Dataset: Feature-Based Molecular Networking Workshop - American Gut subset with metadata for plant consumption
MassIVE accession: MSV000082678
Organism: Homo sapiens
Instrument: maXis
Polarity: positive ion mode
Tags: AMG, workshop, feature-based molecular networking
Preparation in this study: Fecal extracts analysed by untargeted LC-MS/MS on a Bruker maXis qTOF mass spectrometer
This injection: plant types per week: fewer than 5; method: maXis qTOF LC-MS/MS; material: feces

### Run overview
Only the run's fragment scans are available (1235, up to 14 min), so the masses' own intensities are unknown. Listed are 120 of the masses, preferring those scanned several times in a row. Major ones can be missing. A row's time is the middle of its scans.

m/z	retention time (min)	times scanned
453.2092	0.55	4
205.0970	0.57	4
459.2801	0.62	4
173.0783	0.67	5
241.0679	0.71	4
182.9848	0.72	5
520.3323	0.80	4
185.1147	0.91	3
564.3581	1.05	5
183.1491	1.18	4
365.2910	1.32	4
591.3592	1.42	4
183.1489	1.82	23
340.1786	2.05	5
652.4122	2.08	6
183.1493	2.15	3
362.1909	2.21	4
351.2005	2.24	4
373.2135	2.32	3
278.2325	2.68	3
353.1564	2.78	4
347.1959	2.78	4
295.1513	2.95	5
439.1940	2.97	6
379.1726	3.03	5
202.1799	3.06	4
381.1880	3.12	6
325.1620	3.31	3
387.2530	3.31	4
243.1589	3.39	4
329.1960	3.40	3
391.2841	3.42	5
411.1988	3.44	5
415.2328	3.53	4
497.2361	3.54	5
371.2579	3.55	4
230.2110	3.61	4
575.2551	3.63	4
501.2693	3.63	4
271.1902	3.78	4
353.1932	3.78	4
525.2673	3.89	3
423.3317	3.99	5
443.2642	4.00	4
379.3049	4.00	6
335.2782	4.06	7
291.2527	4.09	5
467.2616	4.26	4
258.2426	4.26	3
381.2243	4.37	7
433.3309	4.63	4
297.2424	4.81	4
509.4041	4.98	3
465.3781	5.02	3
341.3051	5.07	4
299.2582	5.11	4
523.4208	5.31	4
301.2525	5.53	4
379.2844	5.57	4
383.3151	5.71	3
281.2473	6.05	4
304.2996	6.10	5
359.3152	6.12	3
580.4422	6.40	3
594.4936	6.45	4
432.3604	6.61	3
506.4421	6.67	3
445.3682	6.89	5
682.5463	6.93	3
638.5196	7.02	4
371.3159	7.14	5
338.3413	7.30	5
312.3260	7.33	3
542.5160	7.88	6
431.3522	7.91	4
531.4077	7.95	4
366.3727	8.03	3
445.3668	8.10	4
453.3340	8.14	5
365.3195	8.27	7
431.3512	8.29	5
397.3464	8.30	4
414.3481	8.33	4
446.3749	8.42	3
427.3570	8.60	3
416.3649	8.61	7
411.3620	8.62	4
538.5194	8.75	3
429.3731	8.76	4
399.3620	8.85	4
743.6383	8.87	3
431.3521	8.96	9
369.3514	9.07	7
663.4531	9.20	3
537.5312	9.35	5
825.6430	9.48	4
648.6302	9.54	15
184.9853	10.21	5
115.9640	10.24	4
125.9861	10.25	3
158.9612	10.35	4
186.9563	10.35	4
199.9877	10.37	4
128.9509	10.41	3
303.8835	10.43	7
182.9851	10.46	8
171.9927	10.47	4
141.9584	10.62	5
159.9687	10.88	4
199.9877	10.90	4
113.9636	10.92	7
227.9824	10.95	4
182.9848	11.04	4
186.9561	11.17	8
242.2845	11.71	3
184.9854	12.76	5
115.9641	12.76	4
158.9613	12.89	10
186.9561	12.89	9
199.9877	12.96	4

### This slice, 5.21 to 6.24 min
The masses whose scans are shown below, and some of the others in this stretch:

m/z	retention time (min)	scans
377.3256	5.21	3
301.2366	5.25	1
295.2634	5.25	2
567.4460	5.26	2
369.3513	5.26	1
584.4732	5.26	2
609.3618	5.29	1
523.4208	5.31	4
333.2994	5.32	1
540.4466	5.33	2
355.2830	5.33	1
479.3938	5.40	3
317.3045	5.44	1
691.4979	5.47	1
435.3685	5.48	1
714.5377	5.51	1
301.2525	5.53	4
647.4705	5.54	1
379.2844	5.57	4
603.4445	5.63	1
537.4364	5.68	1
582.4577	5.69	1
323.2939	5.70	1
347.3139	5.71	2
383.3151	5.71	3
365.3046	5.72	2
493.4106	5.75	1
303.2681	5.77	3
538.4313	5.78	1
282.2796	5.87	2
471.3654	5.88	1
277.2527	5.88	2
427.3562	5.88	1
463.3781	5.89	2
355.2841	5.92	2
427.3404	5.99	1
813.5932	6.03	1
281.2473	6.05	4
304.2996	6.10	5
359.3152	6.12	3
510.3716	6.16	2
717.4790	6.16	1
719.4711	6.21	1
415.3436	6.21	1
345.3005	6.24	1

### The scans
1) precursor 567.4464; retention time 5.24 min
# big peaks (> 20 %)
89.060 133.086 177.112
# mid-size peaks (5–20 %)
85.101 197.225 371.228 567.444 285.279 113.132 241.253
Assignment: [M+H]+ of C30H62O9; a weak lead is CCCCCCCCCCCCCCOCCOCCOCCOCCOCCOCCOCCOCCO or something close to it.
Candidates for C30H62O9 [M+H]+, with the chance of each:
CCCCCCCCCCCCCCOCCOCCOCCOCCOCCOCCOCCOCCO 0.30
other 0.70
Fragment ions:
567.444 = precursor
371.228 = C16H35O9+
285.279 = C18H37O2+
241.253 = C16H33O+
177.112 = C8H17O4+
133.086 = C6H13O3+
113.132 = C8H17+
89.060 = C4H9O2+
85.101 = C6H13+

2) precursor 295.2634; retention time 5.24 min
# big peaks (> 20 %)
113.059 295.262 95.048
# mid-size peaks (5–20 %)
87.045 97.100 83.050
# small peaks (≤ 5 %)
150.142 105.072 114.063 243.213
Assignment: Ion formula probably C19H35O2+. This scan alone may not settle the call.
Candidates for C19H34O2 [M+H]+, with the chance of each:
tridecyl (2E,4E)-hexa-2,4-dienoate, CC=CC=CC(=O)OCCCCCCCCCCCCC 0.24
tridecyl cyclopent-2-ene-1-carboxylate, CCCCCCCCCCCCCOC(=O)C1C=CCC1 0.04
tridecyl (E)-3-cyclopropylprop-2-enoate, CCCCCCCCCCCCCOC(=O)C=CC1CC1 0.03
other 0.69
Fragment ions:
295.262 = precursor
113.059 = C6H9O2+
95.048 = C6H7O+
87.045 = C4H7O2+
83.050 = C5H7O+

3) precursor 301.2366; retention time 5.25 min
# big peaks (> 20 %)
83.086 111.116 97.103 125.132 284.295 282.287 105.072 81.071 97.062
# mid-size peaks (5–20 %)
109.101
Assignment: Composition C17H33O4+; not identified further.

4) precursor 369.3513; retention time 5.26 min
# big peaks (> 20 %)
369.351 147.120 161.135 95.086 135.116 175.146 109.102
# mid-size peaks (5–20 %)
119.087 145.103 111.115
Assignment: Composition C27H45+; not identified further.

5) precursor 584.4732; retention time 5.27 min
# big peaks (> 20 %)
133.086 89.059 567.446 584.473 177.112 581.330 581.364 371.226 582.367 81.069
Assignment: Appears at about the same time as scan 1, and the two masses fit one molecule, C30H62O9, as [M+H]+ there and [M+NH4]+ here. [M+NH4]+ of C30H62O9; a weak lead is CCCCCCCCCCCCCCOCCOCCOCCOCCOCCOCCOCCOCCO or something close to it.
Fragment ions:
584.473 = precursor
567.446 = C30H63O9+ (loss of NH3)
371.226 = C16H35O9+
177.112 = C8H17O4+
133.086 = C6H13O3+
89.059 = C4H9O2+
81.069 = C6H9+

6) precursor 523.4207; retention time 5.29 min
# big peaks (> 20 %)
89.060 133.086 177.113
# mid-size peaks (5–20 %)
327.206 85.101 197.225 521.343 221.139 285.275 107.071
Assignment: [M+H]+ of C28H58O8; a weak lead is CCCCCCCCCCCCCCOCCOCCOCCOCCOCCOCCOCCO or something close to it. Class: Organooxygen compounds.
Candidates for C28H58O8 [M+H]+, with the chance of each:
CCCCCCCCCCCCCCOCCOCCOCCOCCOCCOCCOCCO 0.29
other 0.71
Fragment ions:
107.071 = C4H11O3+
85.101 = C6H13+

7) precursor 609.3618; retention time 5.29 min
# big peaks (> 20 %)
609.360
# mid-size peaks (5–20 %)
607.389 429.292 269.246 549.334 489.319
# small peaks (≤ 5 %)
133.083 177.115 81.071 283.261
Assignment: Not annotated.

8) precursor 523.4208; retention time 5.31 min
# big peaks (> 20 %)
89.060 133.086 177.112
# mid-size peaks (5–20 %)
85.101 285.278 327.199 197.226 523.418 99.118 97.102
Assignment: [M+H]+ of C28H58O8; a weak lead is CCCCCCCCCCCCCCOCCOCCOCCOCCOCCOCCOCCO or something close to it. Class: Organooxygen compounds.
Candidates for C28H58O8 [M+H]+, with the chance of each:
CCCCCCCCCCCCCCOCCOCCOCCOCCOCCOCCOCCO 0.29
other 0.71
Fragment ions:
523.418 = precursor
285.278 = C18H37O2+
197.226 = C14H29+
99.118 = C7H15+
97.102 = C7H13+
85.101 = C6H13+

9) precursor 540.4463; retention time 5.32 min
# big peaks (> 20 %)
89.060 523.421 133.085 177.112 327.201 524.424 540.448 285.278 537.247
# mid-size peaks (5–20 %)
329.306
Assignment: Elutes with scan 6, and the two masses fit one molecule, C28H58O8, as [M+H]+ there and [M+NH4]+ here. That would make the ion C28H62NO8+.
Candidates for C28H58O8 [M+NH4]+, with the chance of each:
CCCCCCCCCCCCCCOCCOCCOCCOCCOCCOCCOCCO 0.52
other 0.48
Fragment ions:
540.448 = precursor
523.421 = C28H59O8+ (loss of NH3)
327.201 = C14H31O8+
285.278 = C18H37O2+

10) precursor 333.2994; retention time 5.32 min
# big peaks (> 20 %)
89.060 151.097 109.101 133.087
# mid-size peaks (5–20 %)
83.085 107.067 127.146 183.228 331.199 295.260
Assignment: Likely formula C19H40O4 ([M+H]+, ion C19H41O4+). Class: Organooxygen compounds.
Candidates for C19H40O4 [M+H]+, with the chance of each:
2-[2-(2-tridecoxyethoxy)ethoxy]ethanol, CCCCCCCCCCCCCOCCOCCOCCO 0.39
2-[2-(2-tridecan-5-yloxyethoxy)ethoxy]ethanol, CCCCCCCCC(CCCC)OCCOCCOCCO 0.04
2-[2-(2-tridecan-6-yloxyethoxy)ethoxy]ethanol, CCCCCCCC(CCCCC)OCCOCCOCCO 0.03
other 0.54
Fragment ions:
151.097 = C6H15O4+
109.101 = C8H13+
83.085 = C6H11+

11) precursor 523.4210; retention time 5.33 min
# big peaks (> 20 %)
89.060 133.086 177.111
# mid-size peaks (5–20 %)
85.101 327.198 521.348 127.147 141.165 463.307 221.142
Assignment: [M+H]+ of C28H58O8; a weak lead is CCCCCCCCCCCCCCOCCOCCOCCOCCOCCOCCOCCO or something close to it. Class: Organooxygen compounds.
Candidates for C28H58O8 [M+H]+, with the chance of each:
CCCCCCCCCCCCCCOCCOCCOCCOCCOCCOCCOCCO 0.29
other 0.71
Fragment ions:
85.101 = C6H13+

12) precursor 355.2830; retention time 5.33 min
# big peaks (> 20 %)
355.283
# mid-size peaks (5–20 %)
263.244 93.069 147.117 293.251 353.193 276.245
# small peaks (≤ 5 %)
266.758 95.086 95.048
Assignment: Ion formula probably C19H40NaO4+. This ion alone may not settle the call.

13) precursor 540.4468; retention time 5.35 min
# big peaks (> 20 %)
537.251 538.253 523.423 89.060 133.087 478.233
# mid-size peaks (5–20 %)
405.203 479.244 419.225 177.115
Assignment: Elutes with scan 6, and the two masses fit one molecule, C28H58O8, as [M+H]+ there and [M+NH4]+ here. So this ion is probably C28H62NO8+.

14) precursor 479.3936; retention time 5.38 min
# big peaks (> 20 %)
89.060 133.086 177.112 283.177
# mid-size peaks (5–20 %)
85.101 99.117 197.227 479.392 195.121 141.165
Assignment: Likely formula C26H54O7 ([M+H]+, ion C26H55O7+). Class: Organooxygen compounds.
Candidates for C26H54O7 [M+H]+, with the chance of each:
3,6,9,12,15,18-Hexaoxadotriacontan-1-ol, CCCCCCCCCCCCCCOCCOCCOCCOCCOCCOCCO 0.47
other 0.53
Fragment ions:
479.392 = precursor
141.165 = C10H21+
99.117 = C7H15+
85.101 = C6H13+

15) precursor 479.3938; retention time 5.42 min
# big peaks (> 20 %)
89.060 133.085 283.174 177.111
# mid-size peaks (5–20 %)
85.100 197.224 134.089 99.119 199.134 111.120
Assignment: Candidate ion formulas, none certain: C26H55O7+, score 0.50. Fragments with one fitting formula: 89.060 C4H9O2+. Often a marker: 89.060 (polyethylene glycol unit); isomers are possible.

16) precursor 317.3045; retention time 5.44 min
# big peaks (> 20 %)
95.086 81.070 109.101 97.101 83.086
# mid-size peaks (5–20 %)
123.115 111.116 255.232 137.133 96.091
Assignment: Likely formula C19H40O3 ([M+H]+, ion C19H41O3+). Class: Fatty Acyls.
Fragment ions:
255.232 = C16H31O2+
137.133 = C10H17+
111.116 = C8H15+
109.101 = C8H13+
97.101 = C7H13+
95.086 = C7H11+
83.086 = C6H11+
81.070 = C6H9+

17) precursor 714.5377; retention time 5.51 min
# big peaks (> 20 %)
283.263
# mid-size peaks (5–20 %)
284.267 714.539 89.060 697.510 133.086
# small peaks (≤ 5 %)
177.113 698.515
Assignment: [M+NH4]+ of C36H72O12; probably CCCCCCCCCCCCCCCC(=O)OCCOCCOCCOCCOCCOCCOCCOCCOCCOCCO or a near isomer. Class: Fatty Acyls.
Fragment ions:
714.539 = precursor
697.510 = C36H73O12+ (loss of NH3)
283.263 = C18H35O2+
133.086 = C6H13O3+
89.060 = C4H9O2+

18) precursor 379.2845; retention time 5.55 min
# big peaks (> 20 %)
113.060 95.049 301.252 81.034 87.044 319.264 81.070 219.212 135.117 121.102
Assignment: [M+H]+ of C23H38O4; a weak lead is Persenone A, CCCCCC=CCC=CCCCCCC=CC(=O)CC(O)COC(C)=O or something close to it.
Fragment ions:
319.264 = C21H35O2+ (loss of C2H4O2)
301.252 = C21H33O+ (loss of C2H6O3)
135.117 = C10H15+
121.102 = C9H13+
113.060 = C6H9O2+
95.049 = C6H7O+
87.044 = C4H7O2+
81.070 = C6H9+
81.034 = C5H5O+

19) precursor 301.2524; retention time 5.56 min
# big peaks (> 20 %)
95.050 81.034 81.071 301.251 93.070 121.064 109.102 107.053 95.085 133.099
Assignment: Fragments with one fitting formula: 95.050 C6H7O+, 93.070 C7H9+, 81.034 C5H5O+.

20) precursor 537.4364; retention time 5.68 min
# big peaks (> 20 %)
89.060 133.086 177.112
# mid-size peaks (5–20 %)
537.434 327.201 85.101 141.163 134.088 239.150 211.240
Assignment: Likely formula C29H60O8 ([M+H]+, ion C29H61O8+). Class: Organooxygen compounds.
Candidates for C29H60O8 [M+H]+, with the chance of each:
CCCCCCCCCCCCCCCOCCOCCOCCOCCOCCOCCOCCO 0.37
CC(C)CCCC(C)CCCC(C)CCOCCOCCOCCOCCOCCOCCOCCO 0.03
other 0.60
Fragment ions:
537.434 = precursor
327.201 = C14H31O8+
85.101 = C6H13+

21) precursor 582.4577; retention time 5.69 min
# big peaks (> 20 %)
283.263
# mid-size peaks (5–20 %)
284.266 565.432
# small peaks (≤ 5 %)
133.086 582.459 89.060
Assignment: [M+NH4]+ of C30H60O9; a weak lead is CCCCCCCCCCCCCCCC(=O)OCCOCCOCCOCCOCCOCCOCCO or something close to it. Class: Fatty Acyls.
Candidates for C30H60O9 [M+NH4]+, with the chance of each:
CCCCCCCCCCCCCCCC(=O)OCCOCCOCCOCCOCCOCCOCCO 0.44
other 0.56
Fragment ions:
582.459 = precursor
565.432 = C30H61O9+ (loss of NH3)
283.263 = C18H35O2+
133.086 = C6H13O3+

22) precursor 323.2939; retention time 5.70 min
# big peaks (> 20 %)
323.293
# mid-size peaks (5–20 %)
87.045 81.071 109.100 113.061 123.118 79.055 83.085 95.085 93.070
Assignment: Composition C21H39O2+; not identified further.
Fragment ions:
323.293 = precursor
123.118 = C9H15+
113.061 = C6H9O2+
95.085 = C7H11+
93.070 = C7H9+
87.045 = C4H7O2+
83.085 = C6H11+
81.071 = C6H9+
79.055 = C6H7+

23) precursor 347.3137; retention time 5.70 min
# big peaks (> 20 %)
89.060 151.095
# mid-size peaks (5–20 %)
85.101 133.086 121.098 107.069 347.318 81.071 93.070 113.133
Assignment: Fragments with one fitting formula: 133.086 C6H13O3+, 93.070 C7H9+, 89.060 C4H9O2+, 85.101 C6H13+. Often a marker: 89.060 (polyethylene glycol unit); isomers are possible.

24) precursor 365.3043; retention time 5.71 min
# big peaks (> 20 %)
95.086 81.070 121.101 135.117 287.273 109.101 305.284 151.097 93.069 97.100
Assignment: Composition C23H41O3+; not identified further.
Fragment ions:
305.284 = C21H37O+ (loss of C2H4O2)
287.273 = C21H35+ (loss of C2H6O3)
135.117 = C10H15+
121.101 = C9H13+
109.101 = C8H13+
95.086 = C7H11+
93.069 = C7H9+
81.070 = C6H9+

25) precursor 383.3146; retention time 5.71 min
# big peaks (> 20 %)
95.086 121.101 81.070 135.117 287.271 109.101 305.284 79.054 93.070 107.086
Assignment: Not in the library, but it fragments like Avocadene 2-acetate (C=CCCCCCCCCCCCC(O)CC(CO)OC(C)=O) offset by +54.0470 = +C4H6. Formula C23H42O4, [M+H]+. The formula is firmer than the structure.
Fragment ions:
305.284 = C21H37O+ (loss of C2H6O3)
135.117 = C10H15+
121.101 = C9H13+
109.101 = C8H13+
107.086 = C8H11+
95.086 = C7H11+
93.070 = C7H9+
81.070 = C6H9+
79.054 = C6H7+

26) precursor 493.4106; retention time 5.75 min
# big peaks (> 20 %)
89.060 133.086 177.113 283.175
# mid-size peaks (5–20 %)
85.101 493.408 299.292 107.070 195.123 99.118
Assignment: Likely formula C27H56O7 ([M+H]+, ion C27H57O7+). Class: Organooxygen compounds.
Fragment ions:
493.408 = precursor
283.175 = C12H27O7+
195.123 = C8H19O5+
107.070 = C4H11O3+
99.118 = C7H15+
85.101 = C6H13+

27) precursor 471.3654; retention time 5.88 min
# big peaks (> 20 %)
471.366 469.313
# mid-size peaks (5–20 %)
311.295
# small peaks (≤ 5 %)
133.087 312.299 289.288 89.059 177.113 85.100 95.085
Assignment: Ion formula probably C25H52NaO6+. This ion alone may not settle the call.

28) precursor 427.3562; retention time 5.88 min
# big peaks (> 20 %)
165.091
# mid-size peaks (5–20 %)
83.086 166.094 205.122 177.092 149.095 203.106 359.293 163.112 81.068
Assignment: Likely formula C29H46O2 ([M+H]+, ion C29H47O2+). Class: Prenol lipids.
Candidates for C29H46O2 [M+H]+, with the chance of each:
CC(C)=CCCC(C)=CCCC(C)CCCC1(C)CCc2c(C)c(O)c(C)c(C)c2O1 0.45
C=CC(C(C)CCC=C(C)CCCC(C)C)C1(C)CCc2c(C)c(O)c(C)c(C)c2O1 0.07
CC(C)=CCCC(C)=CCCC(C)=CCCC(C)CCc1c(C)c(O)c(C)c(C)c1O 0.06
other 0.42
Fragment ions:
205.122 = C13H17O2+
203.106 = C13H15O2+
177.092 = C11H13O2+
165.091 = C10H13O2+
163.112 = C11H15O+
83.086 = C6H11+

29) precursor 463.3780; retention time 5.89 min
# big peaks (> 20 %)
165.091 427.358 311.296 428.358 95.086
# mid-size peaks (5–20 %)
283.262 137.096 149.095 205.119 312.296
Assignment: Likely formula C29H50O4 ([M+H]+, ion C29H51O4+). Class: Prenol lipids.
Candidates for C29H50O4 [M+H]+, with the chance of each:
Cc1c(C)c2c(c(C)c1O)CCC(C)(CCCC(C)CCCC(C)(O)CCCC(C)(C)O)O2 0.11
Cc1c(C)c2c(c(C)c1O)CC(OO)C(C)(CCCC(C)CCCC(C)CCCC(C)C)O2 0.03
other 0.86
Fragment ions:
427.358 = C29H47O2+ (loss of 2 H2O)
283.262 = C18H35O2+
165.091 = C10H13O2+
149.095 = C10H13O+
137.096 = C9H13O+
95.086 = C7H11+

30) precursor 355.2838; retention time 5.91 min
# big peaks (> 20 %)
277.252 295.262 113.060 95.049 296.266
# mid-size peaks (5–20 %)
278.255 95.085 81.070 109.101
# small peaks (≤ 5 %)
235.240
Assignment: Likely formula C21H38O4 ([M+H]+, ion C21H39O4+).
Candidates for C21H38O4 [M+H]+, with the chance of each:
Persenone B, CCCCCCCCCCCCCC=CC(=O)CC(O)COC(C)=O 0.45
C=CCCCCCCCC(O)C1CC(OC(C)=O)C(CCCCC)O1 0.03
other 0.52
Fragment ions:
277.252 = C19H33O+ (loss of C2H6O3)
113.060 = C6H9O2+
109.101 = C8H13+
95.085 = C7H11+
95.049 = C6H7O+
81.070 = C6H9+

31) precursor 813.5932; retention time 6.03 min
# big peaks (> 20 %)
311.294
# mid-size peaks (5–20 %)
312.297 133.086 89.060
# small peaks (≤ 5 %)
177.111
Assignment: [M+H]+ of C42H84O14; a weak lead is CCCCCCCCCCCCCCCCCC(=O)OCCOCCOCCOCCOCCOCCOCCOCCOCCOCCOCCOCCO or something close to it. Class: Fatty Acyls.
Fragment ions:
311.294 = C20H39O2+
177.111 = C8H17O4+
133.086 = C6H13O3+
89.060 = C4H9O2+

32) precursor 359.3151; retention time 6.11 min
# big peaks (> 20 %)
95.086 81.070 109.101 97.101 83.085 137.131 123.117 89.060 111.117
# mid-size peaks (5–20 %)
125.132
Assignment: Level 3: related to the [M+H]+ ion of 2,4-dihydroxyheptadecyl acetate, CCCCCCCCCCCCCC(O)CC(O)COC(C)=O, with +C2H4 (+28.0313 Da). Likely C21H42O4, observed as [M+H]+. Suggests C2H4 more (chain two carbons longer, or two methyls). The scaffold is a hypothesis.
Fragment ions:
137.131 = C10H17+
125.132 = C9H17+
123.117 = C9H15+
111.117 = C8H15+
109.101 = C8H13+
97.101 = C7H13+
95.086 = C7H11+
83.085 = C6H11+
81.070 = C6H9+

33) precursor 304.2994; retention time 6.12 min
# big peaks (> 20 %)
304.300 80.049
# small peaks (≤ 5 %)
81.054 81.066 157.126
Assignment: Composition C21H38N+; not identified further. This scan alone may not settle the call.
Fragment ions:
304.300 = precursor
80.049 = C5H6N+

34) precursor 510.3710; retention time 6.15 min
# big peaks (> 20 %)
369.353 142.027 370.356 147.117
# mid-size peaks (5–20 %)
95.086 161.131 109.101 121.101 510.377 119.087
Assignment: Level 3: C29H52NO4P | [M+H]+ | CC(C)CCCC(C)C1CCC2C3CC=C4CC(OP(=O)(O)OCCN)CCC4(C)C3CCC12C or isomer.
Fragment ions:
369.353 = C27H45+
147.117 = C11H15+
142.027 = C2H9NO4P+
121.101 = C9H13+
109.101 = C8H13+
95.086 = C7H11+

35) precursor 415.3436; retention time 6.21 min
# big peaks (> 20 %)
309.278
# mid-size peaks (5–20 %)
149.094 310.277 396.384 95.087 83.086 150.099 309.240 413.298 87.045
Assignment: Fragments with one fitting formula: 83.086 C6H11+.

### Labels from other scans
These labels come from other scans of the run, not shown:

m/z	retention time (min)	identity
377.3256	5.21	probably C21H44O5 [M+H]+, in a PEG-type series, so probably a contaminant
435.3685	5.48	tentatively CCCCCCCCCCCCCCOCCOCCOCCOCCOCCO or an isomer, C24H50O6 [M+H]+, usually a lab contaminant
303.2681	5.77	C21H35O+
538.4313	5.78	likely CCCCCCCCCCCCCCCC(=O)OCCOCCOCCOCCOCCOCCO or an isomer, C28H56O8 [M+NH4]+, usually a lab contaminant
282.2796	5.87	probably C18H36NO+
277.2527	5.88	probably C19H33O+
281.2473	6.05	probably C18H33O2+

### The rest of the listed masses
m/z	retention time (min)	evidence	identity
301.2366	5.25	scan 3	probably C17H33O4+
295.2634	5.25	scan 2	tentatively C19H35O2+
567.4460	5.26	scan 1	tentatively CCCCCCCCCCCCCCOCCOCCOCCOCCOCCOCCOCCOCCO or an isomer, C30H62O9 [M+H]+, usually a lab contaminant
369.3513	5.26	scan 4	probably C27H45+
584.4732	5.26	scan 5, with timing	probably [M+NH4]+ of the molecule that gives 567.4460 (tentatively CCCCCCCCCCCCCCOCCOCCOCCOCCOCCOCCOCCOCCO or an isomer), usually a lab contaminant
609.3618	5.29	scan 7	unassigned
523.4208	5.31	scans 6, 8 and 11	tentatively CCCCCCCCCCCCCCOCCOCCOCCOCCOCCOCCOCCO or an isomer, C28H58O8 [M+H]+, usually a lab contaminant
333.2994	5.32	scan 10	probably C19H40O4 [M+H]+, in a PEG-type series, so probably a contaminant
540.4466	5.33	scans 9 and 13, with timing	probably [M+NH4]+ of the molecule that gives 523.4208 (tentatively CCCCCCCCCCCCCCOCCOCCOCCOCCOCCOCCOCCO or an isomer), usually a lab contaminant
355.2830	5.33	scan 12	tentatively C19H40NaO4+
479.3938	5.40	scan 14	probably C26H54O7 [M+H]+, in a PEG-type series, so probably a contaminant
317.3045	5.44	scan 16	probably C19H40O3 [M+H]+
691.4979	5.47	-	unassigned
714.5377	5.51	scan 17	likely CCCCCCCCCCCCCCCC(=O)OCCOCCOCCOCCOCCOCCOCCOCCOCCOCCO or an isomer, C36H72O12 [M+NH4]+, usually a lab contaminant
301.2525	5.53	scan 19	unassigned
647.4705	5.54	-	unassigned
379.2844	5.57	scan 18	tentatively Persenone A or an isomer, C23H38O4 [M+H]+
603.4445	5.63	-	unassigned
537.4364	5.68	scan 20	probably C29H60O8 [M+H]+
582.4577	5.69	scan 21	tentatively CCCCCCCCCCCCCCCC(=O)OCCOCCOCCOCCOCCOCCOCCO or an isomer, C30H60O9 [M+NH4]+, usually a lab contaminant
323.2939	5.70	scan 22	C21H39O2+
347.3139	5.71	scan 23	unassigned
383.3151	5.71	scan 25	probably C23H42O4 [M+H]+
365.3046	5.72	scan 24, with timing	probably [M+H-H2O]+ of the molecule that gives 383.3151 (C23H42O4)
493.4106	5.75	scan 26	probably C27H56O7 [M+H]+
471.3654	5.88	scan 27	tentatively C25H52NaO6+
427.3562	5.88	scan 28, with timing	probably [M+H-2H2O]+ of the molecule that gives 463.3781 (C29H50O4)
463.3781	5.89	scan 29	probably C29H50O4 [M+H]+
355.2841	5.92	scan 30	probably C21H38O4 [M+H]+
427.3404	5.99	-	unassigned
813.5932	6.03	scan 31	tentatively CCCCCCCCCCCCCCCCCC(=O)OCCOCCOCCOCCOCCOCCOCCOCCOCCOCCOCCOCCO or an isomer, C42H84O14 [M+H]+, usually a lab contaminant
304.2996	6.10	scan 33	probably C21H38N+
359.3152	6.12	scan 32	probably C21H42O4 [M+H]+
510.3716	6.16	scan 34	tentatively CC(C)CCCC(C)C1CCC2C3CC=C4CC(OP(=O)(O)OCCN)CCC4(C)C3CCC12C or an isomer, C29H52NO4P [M+H]+
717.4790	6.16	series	probably a PEG-type polymer or detergent, one of a series 44.026 Da apart in neutral mass
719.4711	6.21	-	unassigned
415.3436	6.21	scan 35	unassigned
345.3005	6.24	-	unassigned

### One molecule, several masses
- At 5.26 min, 2 masses probably come from one molecule, tentatively CCCCCCCCCCCCCCOCCOCCOCCOCCOCCOCCOCCOCCO or an isomer (C30H62O9), usually a lab contaminant: 567.4460 [M+H]+ and 584.4732 [M+NH4]+.
- At 5.31 min, 2 masses probably come from one molecule, tentatively CCCCCCCCCCCCCCOCCOCCOCCOCCOCCOCCOCCO or an isomer (C28H58O8), usually a lab contaminant: 523.4208 [M+H]+ and 540.4466 [M+NH4]+.
- At 5.71 min, 2 masses probably come from one molecule, C23H42O4: 383.3151 [M+H]+ and 365.3046 [M+H-H2O]+.
- At 5.89 min, 2 masses probably come from one molecule, C29H50O4: 463.3781 [M+H]+ and 427.3562 [M+H-2H2O]+.